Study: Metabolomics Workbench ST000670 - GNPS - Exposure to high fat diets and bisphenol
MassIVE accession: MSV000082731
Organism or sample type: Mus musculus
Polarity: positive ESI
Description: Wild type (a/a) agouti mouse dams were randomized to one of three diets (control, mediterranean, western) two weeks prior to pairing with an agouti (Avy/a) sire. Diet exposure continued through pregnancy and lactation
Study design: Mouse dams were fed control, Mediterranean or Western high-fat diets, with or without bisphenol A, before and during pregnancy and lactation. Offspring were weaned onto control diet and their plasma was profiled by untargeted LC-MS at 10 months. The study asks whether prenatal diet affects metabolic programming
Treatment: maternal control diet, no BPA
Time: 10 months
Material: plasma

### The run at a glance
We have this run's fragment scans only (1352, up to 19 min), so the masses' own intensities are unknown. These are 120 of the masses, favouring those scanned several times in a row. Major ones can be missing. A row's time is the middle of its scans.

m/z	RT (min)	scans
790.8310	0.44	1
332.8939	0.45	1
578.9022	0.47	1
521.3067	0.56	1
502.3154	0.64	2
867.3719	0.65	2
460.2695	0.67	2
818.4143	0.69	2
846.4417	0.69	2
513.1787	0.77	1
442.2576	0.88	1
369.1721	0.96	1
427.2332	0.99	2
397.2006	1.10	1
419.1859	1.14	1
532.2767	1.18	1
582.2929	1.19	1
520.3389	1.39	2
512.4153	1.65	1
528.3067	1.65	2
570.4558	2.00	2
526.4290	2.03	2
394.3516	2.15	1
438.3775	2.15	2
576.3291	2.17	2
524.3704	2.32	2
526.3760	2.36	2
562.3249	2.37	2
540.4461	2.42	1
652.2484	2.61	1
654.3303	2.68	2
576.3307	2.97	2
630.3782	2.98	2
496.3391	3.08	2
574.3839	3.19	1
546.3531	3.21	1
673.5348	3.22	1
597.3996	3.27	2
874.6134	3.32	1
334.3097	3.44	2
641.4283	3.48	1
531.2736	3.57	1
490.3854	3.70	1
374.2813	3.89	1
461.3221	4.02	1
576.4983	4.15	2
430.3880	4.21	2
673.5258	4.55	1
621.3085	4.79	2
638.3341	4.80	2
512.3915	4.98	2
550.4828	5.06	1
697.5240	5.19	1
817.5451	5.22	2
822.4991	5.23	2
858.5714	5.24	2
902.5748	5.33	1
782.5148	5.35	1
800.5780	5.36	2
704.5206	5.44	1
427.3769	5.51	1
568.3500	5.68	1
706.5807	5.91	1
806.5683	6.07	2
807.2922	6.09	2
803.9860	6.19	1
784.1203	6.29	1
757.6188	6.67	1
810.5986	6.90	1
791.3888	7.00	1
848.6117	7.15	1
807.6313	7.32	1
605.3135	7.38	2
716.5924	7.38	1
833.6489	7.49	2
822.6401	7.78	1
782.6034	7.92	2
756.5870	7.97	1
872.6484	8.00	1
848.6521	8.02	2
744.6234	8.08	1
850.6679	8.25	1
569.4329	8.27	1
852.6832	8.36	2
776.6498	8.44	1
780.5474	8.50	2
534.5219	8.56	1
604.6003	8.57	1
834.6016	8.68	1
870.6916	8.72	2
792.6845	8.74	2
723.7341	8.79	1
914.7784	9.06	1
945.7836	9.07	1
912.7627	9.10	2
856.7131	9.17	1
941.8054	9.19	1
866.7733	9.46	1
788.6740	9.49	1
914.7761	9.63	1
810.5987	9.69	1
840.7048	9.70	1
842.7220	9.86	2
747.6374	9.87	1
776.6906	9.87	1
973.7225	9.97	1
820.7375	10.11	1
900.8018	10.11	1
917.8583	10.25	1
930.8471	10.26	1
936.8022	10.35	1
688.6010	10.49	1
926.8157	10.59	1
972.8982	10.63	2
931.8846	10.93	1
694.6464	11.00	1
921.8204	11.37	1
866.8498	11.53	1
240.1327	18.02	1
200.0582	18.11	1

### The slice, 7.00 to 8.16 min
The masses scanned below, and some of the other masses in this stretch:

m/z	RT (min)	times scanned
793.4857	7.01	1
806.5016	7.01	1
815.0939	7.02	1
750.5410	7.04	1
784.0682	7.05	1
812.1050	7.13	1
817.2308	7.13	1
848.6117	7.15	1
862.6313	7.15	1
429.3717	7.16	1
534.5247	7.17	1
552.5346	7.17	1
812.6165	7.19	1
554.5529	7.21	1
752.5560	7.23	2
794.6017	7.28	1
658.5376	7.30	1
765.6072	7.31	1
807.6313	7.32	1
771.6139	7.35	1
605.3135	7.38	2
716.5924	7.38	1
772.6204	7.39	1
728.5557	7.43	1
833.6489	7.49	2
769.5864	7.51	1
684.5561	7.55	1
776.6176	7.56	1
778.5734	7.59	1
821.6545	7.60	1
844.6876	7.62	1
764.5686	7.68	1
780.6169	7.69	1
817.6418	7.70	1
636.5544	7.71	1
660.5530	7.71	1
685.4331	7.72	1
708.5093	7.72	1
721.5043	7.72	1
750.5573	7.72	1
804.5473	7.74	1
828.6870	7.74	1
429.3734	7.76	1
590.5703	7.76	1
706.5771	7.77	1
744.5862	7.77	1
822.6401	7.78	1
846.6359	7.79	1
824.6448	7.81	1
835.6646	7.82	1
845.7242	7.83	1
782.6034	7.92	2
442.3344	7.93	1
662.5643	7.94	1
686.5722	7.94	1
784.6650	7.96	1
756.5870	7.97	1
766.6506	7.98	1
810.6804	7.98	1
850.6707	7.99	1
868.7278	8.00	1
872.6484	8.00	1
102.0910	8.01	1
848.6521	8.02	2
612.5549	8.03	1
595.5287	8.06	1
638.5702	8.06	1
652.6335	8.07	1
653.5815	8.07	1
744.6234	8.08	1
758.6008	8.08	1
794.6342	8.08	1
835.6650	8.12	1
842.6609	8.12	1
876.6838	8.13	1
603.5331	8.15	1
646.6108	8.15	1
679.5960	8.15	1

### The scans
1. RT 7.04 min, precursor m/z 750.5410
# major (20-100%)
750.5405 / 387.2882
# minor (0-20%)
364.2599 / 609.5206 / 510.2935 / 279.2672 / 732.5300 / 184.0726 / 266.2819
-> Likely formula C43H76NO7P ([M+H]+, ion C43H77NO7P+).
Fragment ions: m/z 364.2599 C18H39NO4P+ | m/z 387.2882 C25H39O3+ | m/z 750.5405 C43H77NO7P+ (precursor)

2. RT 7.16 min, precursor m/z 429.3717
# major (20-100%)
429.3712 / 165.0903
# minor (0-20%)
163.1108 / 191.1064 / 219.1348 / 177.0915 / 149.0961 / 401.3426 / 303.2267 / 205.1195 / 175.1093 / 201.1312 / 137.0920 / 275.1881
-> Best ion formula, uncertain: C29H49O2+. This spectrum alone may not be enough to confirm it.
Ranked candidates for C29H48O2 [M+H]+: CCC(CCC(C)C1CCC2C3C(=O)C=C4CC(O)CCC4(C)C3CCC12C)C(C)C, p=19% | Stigmastane-3,6-dione, CCC(CCC(C)C1CCC2C3CC(=O)C4CC(=O)CCC4(C)C3CCC12C)C(C)C, p=3% | CCC(CCC(C)C1CCC2C3C(C=O)=C4CC(O)CCC4(C)C3CCC12C)C(C)C, p=3% | none of these, p=75%
Fragment ions: m/z 149.0961 C10H13O+ | m/z 165.0903 C10H13O2+ | m/z 177.0915 C11H13O2+ | m/z 191.1064 C12H15O2+ | m/z 401.3426 C27H45O2+ | m/z 429.3712 C29H49O2+ (precursor)

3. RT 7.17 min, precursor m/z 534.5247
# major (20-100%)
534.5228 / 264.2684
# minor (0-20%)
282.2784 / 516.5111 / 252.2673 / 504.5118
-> Ion formula C35H68NO2+; adduct and structure open.
Fragment ions: m/z 252.2673 C17H34N+ | m/z 264.2684 C18H34N+ | m/z 282.2784 C18H36NO+ | m/z 516.5111 C35H66NO+ | m/z 534.5228 C35H68NO2+ (precursor)

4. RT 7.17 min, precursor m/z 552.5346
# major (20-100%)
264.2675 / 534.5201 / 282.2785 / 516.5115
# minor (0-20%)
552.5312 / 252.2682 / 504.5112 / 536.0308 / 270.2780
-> The fragments point to ceramide: Cer 18:1;O2/17:0, C35H69NO3, [M+H]+.
Fragment ions: m/z 252.2682 C17H34N+ | m/z 264.2675 C18H34N+ | m/z 282.2785 C18H36NO+ | m/z 504.5112 C34H66NO+ | m/z 516.5115 C35H66NO+ | m/z 552.5312 C35H70NO3+ (precursor)

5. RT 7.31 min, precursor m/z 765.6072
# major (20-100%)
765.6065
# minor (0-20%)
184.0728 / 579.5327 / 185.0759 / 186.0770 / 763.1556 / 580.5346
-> A weak lead: PC 33:0, C41H82NO8P, [M+NH4]+.
Fragment ions: m/z 184.0728 C5H15NO4P+ | m/z 579.5327 C37H71O4+ | m/z 765.6065 C41H86N2O8P+ (precursor)

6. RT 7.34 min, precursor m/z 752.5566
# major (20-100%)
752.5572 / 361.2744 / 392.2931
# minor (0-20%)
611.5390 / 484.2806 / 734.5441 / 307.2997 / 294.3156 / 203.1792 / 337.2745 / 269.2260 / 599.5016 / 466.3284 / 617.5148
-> Ion formula C43H79NO7P+; adduct and structure open.
Fragment ions: m/z 307.2997 C21H39O+ | m/z 361.2744 C23H37O3+ | m/z 484.2806 C25H43NO6P+ | m/z 611.5390 C41H71O3+ | m/z 734.5441 C43H77NO6P+ | m/z 752.5572 C43H79NO7P+ (precursor)

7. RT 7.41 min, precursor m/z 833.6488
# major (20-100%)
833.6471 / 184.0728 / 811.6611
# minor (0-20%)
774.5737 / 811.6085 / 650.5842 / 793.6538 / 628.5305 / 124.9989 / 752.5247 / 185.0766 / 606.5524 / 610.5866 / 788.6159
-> Ion formula C47H91N2NaO6P+; adduct and structure open.
Fragment ions: m/z 774.5737 C44H82NNaO6P+ | m/z 833.6471 C47H91N2NaO6P+ (precursor)

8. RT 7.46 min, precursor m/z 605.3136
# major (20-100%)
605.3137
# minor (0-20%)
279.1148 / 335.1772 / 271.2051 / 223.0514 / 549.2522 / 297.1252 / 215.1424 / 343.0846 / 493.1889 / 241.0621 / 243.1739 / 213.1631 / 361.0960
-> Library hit: Bis (2,4-di-tert-butylphenyl) pentaerythritol diphosphite; C33H50O6P2; [M+H]+; CC(C)(C)c1ccc(OP2OCC3(CO2)COP(Oc2ccc(C(C)(C)C)cc2C(C)(C)C)OC3)c(C(C)(C)C)c1.
Fragment ions: m/z 213.1631 C16H21+ | m/z 215.1424 C15H19O+ | m/z 223.0514 C11H12O3P+ | m/z 243.1739 C17H23O+ | m/z 271.2051 C19H27O+ | m/z 279.1148 C15H20O3P+ | m/z 335.1772 C19H28O3P+ | m/z 605.3137 C33H51O6P2+ (precursor)

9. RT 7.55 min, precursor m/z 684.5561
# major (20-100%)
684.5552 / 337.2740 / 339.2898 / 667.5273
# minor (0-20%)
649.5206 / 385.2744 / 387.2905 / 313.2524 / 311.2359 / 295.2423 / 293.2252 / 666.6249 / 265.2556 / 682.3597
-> Lipid: DG 40:7 (C43H70O5, [M+NH4]+).
Fragment ions: m/z 293.2252 C22H29+ | m/z 295.2423 C22H31+ | m/z 311.2359 C22H31O+ | m/z 313.2524 C22H33O+ | m/z 337.2740 C21H37O3+ | m/z 339.2898 C21H39O3+ | m/z 385.2744 C25H37O3+ | m/z 387.2905 C25H39O3+ | m/z 649.5206 C43H69O4+ | m/z 667.5273 C43H71O5+ | m/z 684.5552 C43H74NO5+ (precursor)

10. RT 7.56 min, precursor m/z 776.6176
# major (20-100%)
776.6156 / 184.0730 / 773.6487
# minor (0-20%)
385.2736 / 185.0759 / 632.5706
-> Level 3: PC 35:0 | C43H86NO8P | [M+H]+. Sum composition; the individual chains are not resolved.
Fragment ions: m/z 184.0730 C5H15NO4P+ | m/z 776.6156 C43H87NO8P+ (precursor)

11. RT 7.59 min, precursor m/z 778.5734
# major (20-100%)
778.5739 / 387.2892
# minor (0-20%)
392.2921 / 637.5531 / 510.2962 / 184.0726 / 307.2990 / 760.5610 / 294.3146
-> Ion formula C45H81NO7P+; adduct and structure open. Class: Glycerophospholipids.
Fragment ions: m/z 387.2892 C25H39O3+ | m/z 392.2921 C20H43NO4P+ | m/z 510.2962 C27H45NO6P+ | m/z 778.5739 C45H81NO7P+ (precursor)

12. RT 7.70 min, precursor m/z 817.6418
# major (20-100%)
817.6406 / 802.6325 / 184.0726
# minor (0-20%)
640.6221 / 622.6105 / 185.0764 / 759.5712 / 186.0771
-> Best ion formula, uncertain: C45H90N2O8P+.

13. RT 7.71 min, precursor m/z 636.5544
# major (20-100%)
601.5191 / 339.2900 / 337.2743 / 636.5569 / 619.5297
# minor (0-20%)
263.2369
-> Lipid: DG 18:1_18:2 (C39H70O5, [M+NH4]+).
Fragment ions: m/z 337.2743 C21H37O3+ | m/z 339.2900 C21H39O3+ | m/z 601.5191 C39H69O4+ | m/z 619.5297 C39H71O5+ | m/z 636.5569 C39H74NO5+ (precursor)

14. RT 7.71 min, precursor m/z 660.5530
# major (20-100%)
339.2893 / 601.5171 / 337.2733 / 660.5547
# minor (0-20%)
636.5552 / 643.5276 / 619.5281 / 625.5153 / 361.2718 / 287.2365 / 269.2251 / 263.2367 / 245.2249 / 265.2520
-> Fragments are those of a diacylglycerol. Mass fits DG 38:5, C41H70O5, as [M+NH4]+.
Fragment ions: m/z 287.2365 C20H31O+ | m/z 337.2733 C21H37O3+ | m/z 339.2893 C21H39O3+ | m/z 361.2718 C23H37O3+ | m/z 601.5171 C39H69O4+ | m/z 619.5281 C39H71O5+ | m/z 643.5276 C41H71O5+ | m/z 660.5547 C41H74NO5+ (precursor)

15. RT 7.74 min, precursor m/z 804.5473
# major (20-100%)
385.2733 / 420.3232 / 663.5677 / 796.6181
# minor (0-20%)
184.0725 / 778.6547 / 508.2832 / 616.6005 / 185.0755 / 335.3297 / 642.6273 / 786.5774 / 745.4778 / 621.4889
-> Likely the lipid PC 36:4 (C44H80NO8P, [M+Na]+). Another ion of the same compound would help confirm this.
Fragment ions: m/z 508.2832 C27H43NO6P+

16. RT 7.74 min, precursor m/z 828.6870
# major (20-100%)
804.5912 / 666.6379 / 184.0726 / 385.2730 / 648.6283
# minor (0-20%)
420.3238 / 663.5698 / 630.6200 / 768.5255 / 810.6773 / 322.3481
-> Best ion formula, uncertain: C48H94NO9+.
Fragment ions: m/z 385.2730 C25H37O3+ | m/z 648.6283 C42H82NO3+ | m/z 666.6379 C42H84NO4+

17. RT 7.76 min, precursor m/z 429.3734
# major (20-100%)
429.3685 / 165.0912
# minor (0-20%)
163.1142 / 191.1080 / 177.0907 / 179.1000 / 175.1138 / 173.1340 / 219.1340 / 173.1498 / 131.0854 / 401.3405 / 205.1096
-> Formula candidates: C29H49O2+, score 0.23.

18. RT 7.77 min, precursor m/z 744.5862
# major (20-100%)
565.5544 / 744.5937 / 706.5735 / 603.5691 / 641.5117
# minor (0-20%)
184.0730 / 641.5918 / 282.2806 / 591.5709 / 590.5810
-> Best ion formula, uncertain: C42H83NO7P+.
Fragment ions: m/z 184.0730 C5H15NO4P+ | m/z 565.5544 C37H73O3+ | m/z 603.5691 C40H75O3+ | m/z 706.5735 C39H81NO7P+ | m/z 744.5937 C42H83NO7P+ (precursor)

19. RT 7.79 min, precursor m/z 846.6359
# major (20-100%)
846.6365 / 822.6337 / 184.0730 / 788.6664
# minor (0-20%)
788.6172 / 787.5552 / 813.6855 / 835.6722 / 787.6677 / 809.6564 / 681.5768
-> Best ion formula, uncertain: C48H90NNaO7P+. This scan alone may not settle the call.

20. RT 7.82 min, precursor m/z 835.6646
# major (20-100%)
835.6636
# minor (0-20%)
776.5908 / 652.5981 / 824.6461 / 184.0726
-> Likely formula C47H93N2O6P ([M+Na]+, ion C47H93N2NaO6P+).
Fragment ions: m/z 776.5908 C44H84NNaO6P+ | m/z 835.6636 C47H93N2NaO6P+ (precursor)

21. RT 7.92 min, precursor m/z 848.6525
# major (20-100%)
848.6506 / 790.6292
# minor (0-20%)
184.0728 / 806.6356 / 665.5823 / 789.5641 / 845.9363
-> Level 3: PC O-42:6 | C50H90NO7P | [M+H]+. Only the total of carbons and double bonds is known.
Fragment ions: m/z 184.0728 C5H15NO4P+ | m/z 848.6506 C50H91NO7P+ (precursor)

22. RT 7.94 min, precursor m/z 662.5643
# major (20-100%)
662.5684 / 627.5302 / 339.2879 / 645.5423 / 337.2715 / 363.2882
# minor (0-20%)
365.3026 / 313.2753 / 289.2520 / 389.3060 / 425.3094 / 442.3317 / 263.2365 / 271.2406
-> Precursor loses NH3 to 645.5423, H2O + NH3 to 627.5302.

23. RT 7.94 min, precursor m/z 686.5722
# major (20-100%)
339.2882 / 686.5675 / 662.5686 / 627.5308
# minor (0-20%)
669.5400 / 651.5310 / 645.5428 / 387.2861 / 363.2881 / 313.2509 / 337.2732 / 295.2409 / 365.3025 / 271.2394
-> Ion formula C43H76NO5+; adduct and structure open.
Fragment ions: m/z 295.2409 C22H31+ | m/z 313.2509 C22H33O+ | m/z 337.2732 C21H37O3+ | m/z 339.2882 C21H39O3+ | m/z 363.2881 C23H39O3+ | m/z 645.5428 C41H73O5+ | m/z 651.5310 C43H71O4+ | m/z 686.5675 C43H76NO5+ (precursor)

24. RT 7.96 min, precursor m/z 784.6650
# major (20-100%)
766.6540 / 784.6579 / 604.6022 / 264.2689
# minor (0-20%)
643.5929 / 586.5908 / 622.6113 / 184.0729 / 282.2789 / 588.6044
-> Likely formula C46H89NO8 ([M+H]+, ion C46H90NO8+).
Fragment ions: m/z 264.2689 C18H34N+ | m/z 586.5908 C40H76NO+ | m/z 604.6022 C40H78NO2+ | m/z 622.6113 C40H80NO3+ | m/z 766.6540 C46H88NO7+ | m/z 784.6579 C46H90NO8+ (precursor)

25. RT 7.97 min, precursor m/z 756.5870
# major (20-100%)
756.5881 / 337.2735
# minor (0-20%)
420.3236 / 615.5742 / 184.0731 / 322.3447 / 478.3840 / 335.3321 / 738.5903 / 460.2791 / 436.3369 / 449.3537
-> Ion formula C43H83NO7P+; adduct and structure open.
Fragment ions: m/z 184.0731 C5H15NO4P+ | m/z 335.3321 C23H43O+ | m/z 337.2735 C21H37O3+ | m/z 420.3236 C22H47NO4P+ | m/z 615.5742 C41H75O3+ | m/z 756.5881 C43H83NO7P+ (precursor)

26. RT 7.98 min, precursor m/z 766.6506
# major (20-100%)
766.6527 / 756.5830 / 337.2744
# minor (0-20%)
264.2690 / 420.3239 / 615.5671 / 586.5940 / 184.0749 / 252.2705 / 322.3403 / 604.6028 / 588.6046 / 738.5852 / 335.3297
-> Best ion formula, uncertain: C46H88NO7+.

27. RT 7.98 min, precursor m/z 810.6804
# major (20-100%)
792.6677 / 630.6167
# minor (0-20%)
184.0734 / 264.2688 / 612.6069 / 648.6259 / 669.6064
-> A weak lead: HexCer 42:2;O2, C48H91NO8, [M+H]+.
Fragment ions: m/z 264.2688 C18H34N+ | m/z 612.6069 C42H78NO+ | m/z 630.6167 C42H80NO2+ | m/z 648.6259 C42H82NO3+ | m/z 792.6677 C48H90NO7+

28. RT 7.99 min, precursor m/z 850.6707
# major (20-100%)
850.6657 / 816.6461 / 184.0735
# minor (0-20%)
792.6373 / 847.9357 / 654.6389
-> Lipid: PC O-42:5 (C50H92NO7P, [M+H]+).
Fragment ions: m/z 184.0735 C5H15NO4P+ | m/z 850.6657 C50H93NO7P+ (precursor)

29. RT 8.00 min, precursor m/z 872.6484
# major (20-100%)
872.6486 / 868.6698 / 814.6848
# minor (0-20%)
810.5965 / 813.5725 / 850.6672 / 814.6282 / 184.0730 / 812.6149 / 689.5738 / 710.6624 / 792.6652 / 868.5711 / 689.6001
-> Appears at about the same time as scan 28, and together they fit one molecule, C50H92NO7P, as [M+H]+ there and [M+Na]+ here. The ion is then C50H92NNaO7P+.

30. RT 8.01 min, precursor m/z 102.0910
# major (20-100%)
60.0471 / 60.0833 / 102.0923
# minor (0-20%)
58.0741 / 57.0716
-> Best ion formula, uncertain: C5H12NO+.

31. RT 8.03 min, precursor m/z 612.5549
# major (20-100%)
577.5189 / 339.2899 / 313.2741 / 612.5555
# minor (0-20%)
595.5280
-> [M+NH4]+ of DG 16:0_18:1, C37H70O5 (rule-based lipid annotation).
Fragment ions: m/z 313.2741 C19H37O3+ | m/z 339.2899 C21H39O3+ | m/z 577.5189 C37H69O4+ | m/z 595.5280 C37H71O5+ | m/z 612.5555 C37H74NO5+ (precursor)

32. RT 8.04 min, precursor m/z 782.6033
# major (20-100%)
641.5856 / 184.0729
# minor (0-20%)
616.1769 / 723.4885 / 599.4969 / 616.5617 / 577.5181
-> Ion formula C45H85NO7P+; adduct and structure open. This scan alone may not settle the call.
Fragment ions: m/z 184.0729 C5H15NO4P+ | m/z 641.5856 C43H77O3+

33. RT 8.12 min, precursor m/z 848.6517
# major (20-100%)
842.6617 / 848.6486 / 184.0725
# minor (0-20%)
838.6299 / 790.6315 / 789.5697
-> Best ion formula, uncertain: C50H91NO7P+. This spectrum alone may not be enough to confirm it. Some main peaks are unassigned, so the spectrum may be mixed.

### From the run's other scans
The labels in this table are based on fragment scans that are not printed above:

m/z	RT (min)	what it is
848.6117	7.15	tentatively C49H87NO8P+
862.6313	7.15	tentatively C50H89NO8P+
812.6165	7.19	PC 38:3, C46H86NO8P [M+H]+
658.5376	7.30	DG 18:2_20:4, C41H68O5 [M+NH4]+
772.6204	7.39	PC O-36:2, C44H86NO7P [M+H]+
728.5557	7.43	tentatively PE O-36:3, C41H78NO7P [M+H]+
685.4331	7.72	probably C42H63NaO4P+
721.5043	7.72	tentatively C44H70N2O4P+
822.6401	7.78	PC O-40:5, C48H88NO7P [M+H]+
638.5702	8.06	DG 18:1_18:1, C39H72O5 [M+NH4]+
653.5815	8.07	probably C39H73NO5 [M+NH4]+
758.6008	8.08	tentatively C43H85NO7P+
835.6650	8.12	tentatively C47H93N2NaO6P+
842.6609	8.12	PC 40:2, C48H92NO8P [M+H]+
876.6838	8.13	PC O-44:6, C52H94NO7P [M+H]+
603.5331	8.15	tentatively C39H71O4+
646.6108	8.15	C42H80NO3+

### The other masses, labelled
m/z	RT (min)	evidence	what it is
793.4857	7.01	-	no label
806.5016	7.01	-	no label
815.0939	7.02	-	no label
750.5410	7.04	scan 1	probably C43H76NO7P [M+H]+
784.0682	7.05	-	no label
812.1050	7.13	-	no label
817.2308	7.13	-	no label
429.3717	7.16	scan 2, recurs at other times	tentatively C29H49O2+ (perhaps background, or a peak's tail)
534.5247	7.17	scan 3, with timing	probably [M+H-H2O]+ of the molecule that gives 552.5346 (Cer 18:1;O2/17:0)
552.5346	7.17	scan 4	Cer 18:1;O2/17:0, C35H69NO3 [M+H]+
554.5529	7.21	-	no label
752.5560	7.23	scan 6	C43H79NO7P+
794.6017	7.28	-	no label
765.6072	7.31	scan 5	tentatively PC 33:0, C41H82NO8P [M+NH4]+
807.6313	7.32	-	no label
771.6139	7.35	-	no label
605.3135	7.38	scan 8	putatively Bis (2,4-di-tert-butylphenyl) pentaerythritol diphosphite, C33H50O6P2 [M+H]+, usually a lab contaminant
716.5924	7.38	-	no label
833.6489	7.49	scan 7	C47H91N2NaO6P+
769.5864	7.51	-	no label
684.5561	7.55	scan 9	DG 40:7, C43H70O5 [M+NH4]+
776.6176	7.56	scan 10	PC 35:0, C43H86NO8P [M+H]+
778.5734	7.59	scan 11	C45H81NO7P+
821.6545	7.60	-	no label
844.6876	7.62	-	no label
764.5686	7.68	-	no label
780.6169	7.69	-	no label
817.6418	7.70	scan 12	tentatively C45H90N2O8P+
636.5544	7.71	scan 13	DG 18:1_18:2, C39H70O5 [M+NH4]+
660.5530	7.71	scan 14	DG 38:5, C41H70O5 [M+NH4]+
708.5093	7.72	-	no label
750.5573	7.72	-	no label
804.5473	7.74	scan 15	likely PC 36:4, C44H80NO8P [M+Na]+
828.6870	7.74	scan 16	tentatively C48H94NO9+
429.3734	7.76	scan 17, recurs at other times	no label (perhaps background, or a peak's tail)
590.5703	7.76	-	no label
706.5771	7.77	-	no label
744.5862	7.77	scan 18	tentatively C42H83NO7P+
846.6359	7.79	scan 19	tentatively C48H90NNaO7P+
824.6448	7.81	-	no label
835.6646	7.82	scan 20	probably C47H93N2O6P [M+Na]+
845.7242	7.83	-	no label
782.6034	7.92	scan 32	probably C45H85NO7P+
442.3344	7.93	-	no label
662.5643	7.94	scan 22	no label
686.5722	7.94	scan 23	C43H76NO5+
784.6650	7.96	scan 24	probably C46H89NO8 [M+H]+
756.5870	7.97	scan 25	C43H83NO7P+
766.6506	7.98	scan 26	tentatively C46H88NO7+
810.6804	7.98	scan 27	tentatively HexCer 42:2;O2, C48H91NO8 [M+H]+
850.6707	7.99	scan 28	PC O-42:5, C50H92NO7P [M+H]+
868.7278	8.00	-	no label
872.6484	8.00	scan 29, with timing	probably [M+Na]+ of the molecule that gives 850.6707 (PC O-42:5)
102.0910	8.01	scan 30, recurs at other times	tentatively C5H12NO+ (perhaps background, or a peak's tail)
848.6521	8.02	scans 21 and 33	PC O-42:6, C50H90NO7P [M+H]+
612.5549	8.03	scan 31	DG 16:0_18:1, C37H70O5 [M+NH4]+
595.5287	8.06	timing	probably [M+H]+ of the molecule that gives 612.5549 (DG 16:0_18:1)
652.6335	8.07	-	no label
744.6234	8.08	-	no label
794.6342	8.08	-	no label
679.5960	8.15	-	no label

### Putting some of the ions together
- At 7.17 min, 2 masses probably come from one molecule, Cer 18:1;O2/17:0 (C35H69NO3): 552.5346 [M+H]+ and 534.5247 [M+H-H2O]+.
- At 7.99 min, 2 masses probably come from one molecule, PC O-42:5 (C50H92NO7P): 850.6707 [M+H]+ and 872.6484 [M+Na]+.
- At 8.03 min, 2 masses probably come from one molecule, DG 16:0_18:1 (C37H70O5): 612.5549 [M+NH4]+ and 595.5287 [M+H]+.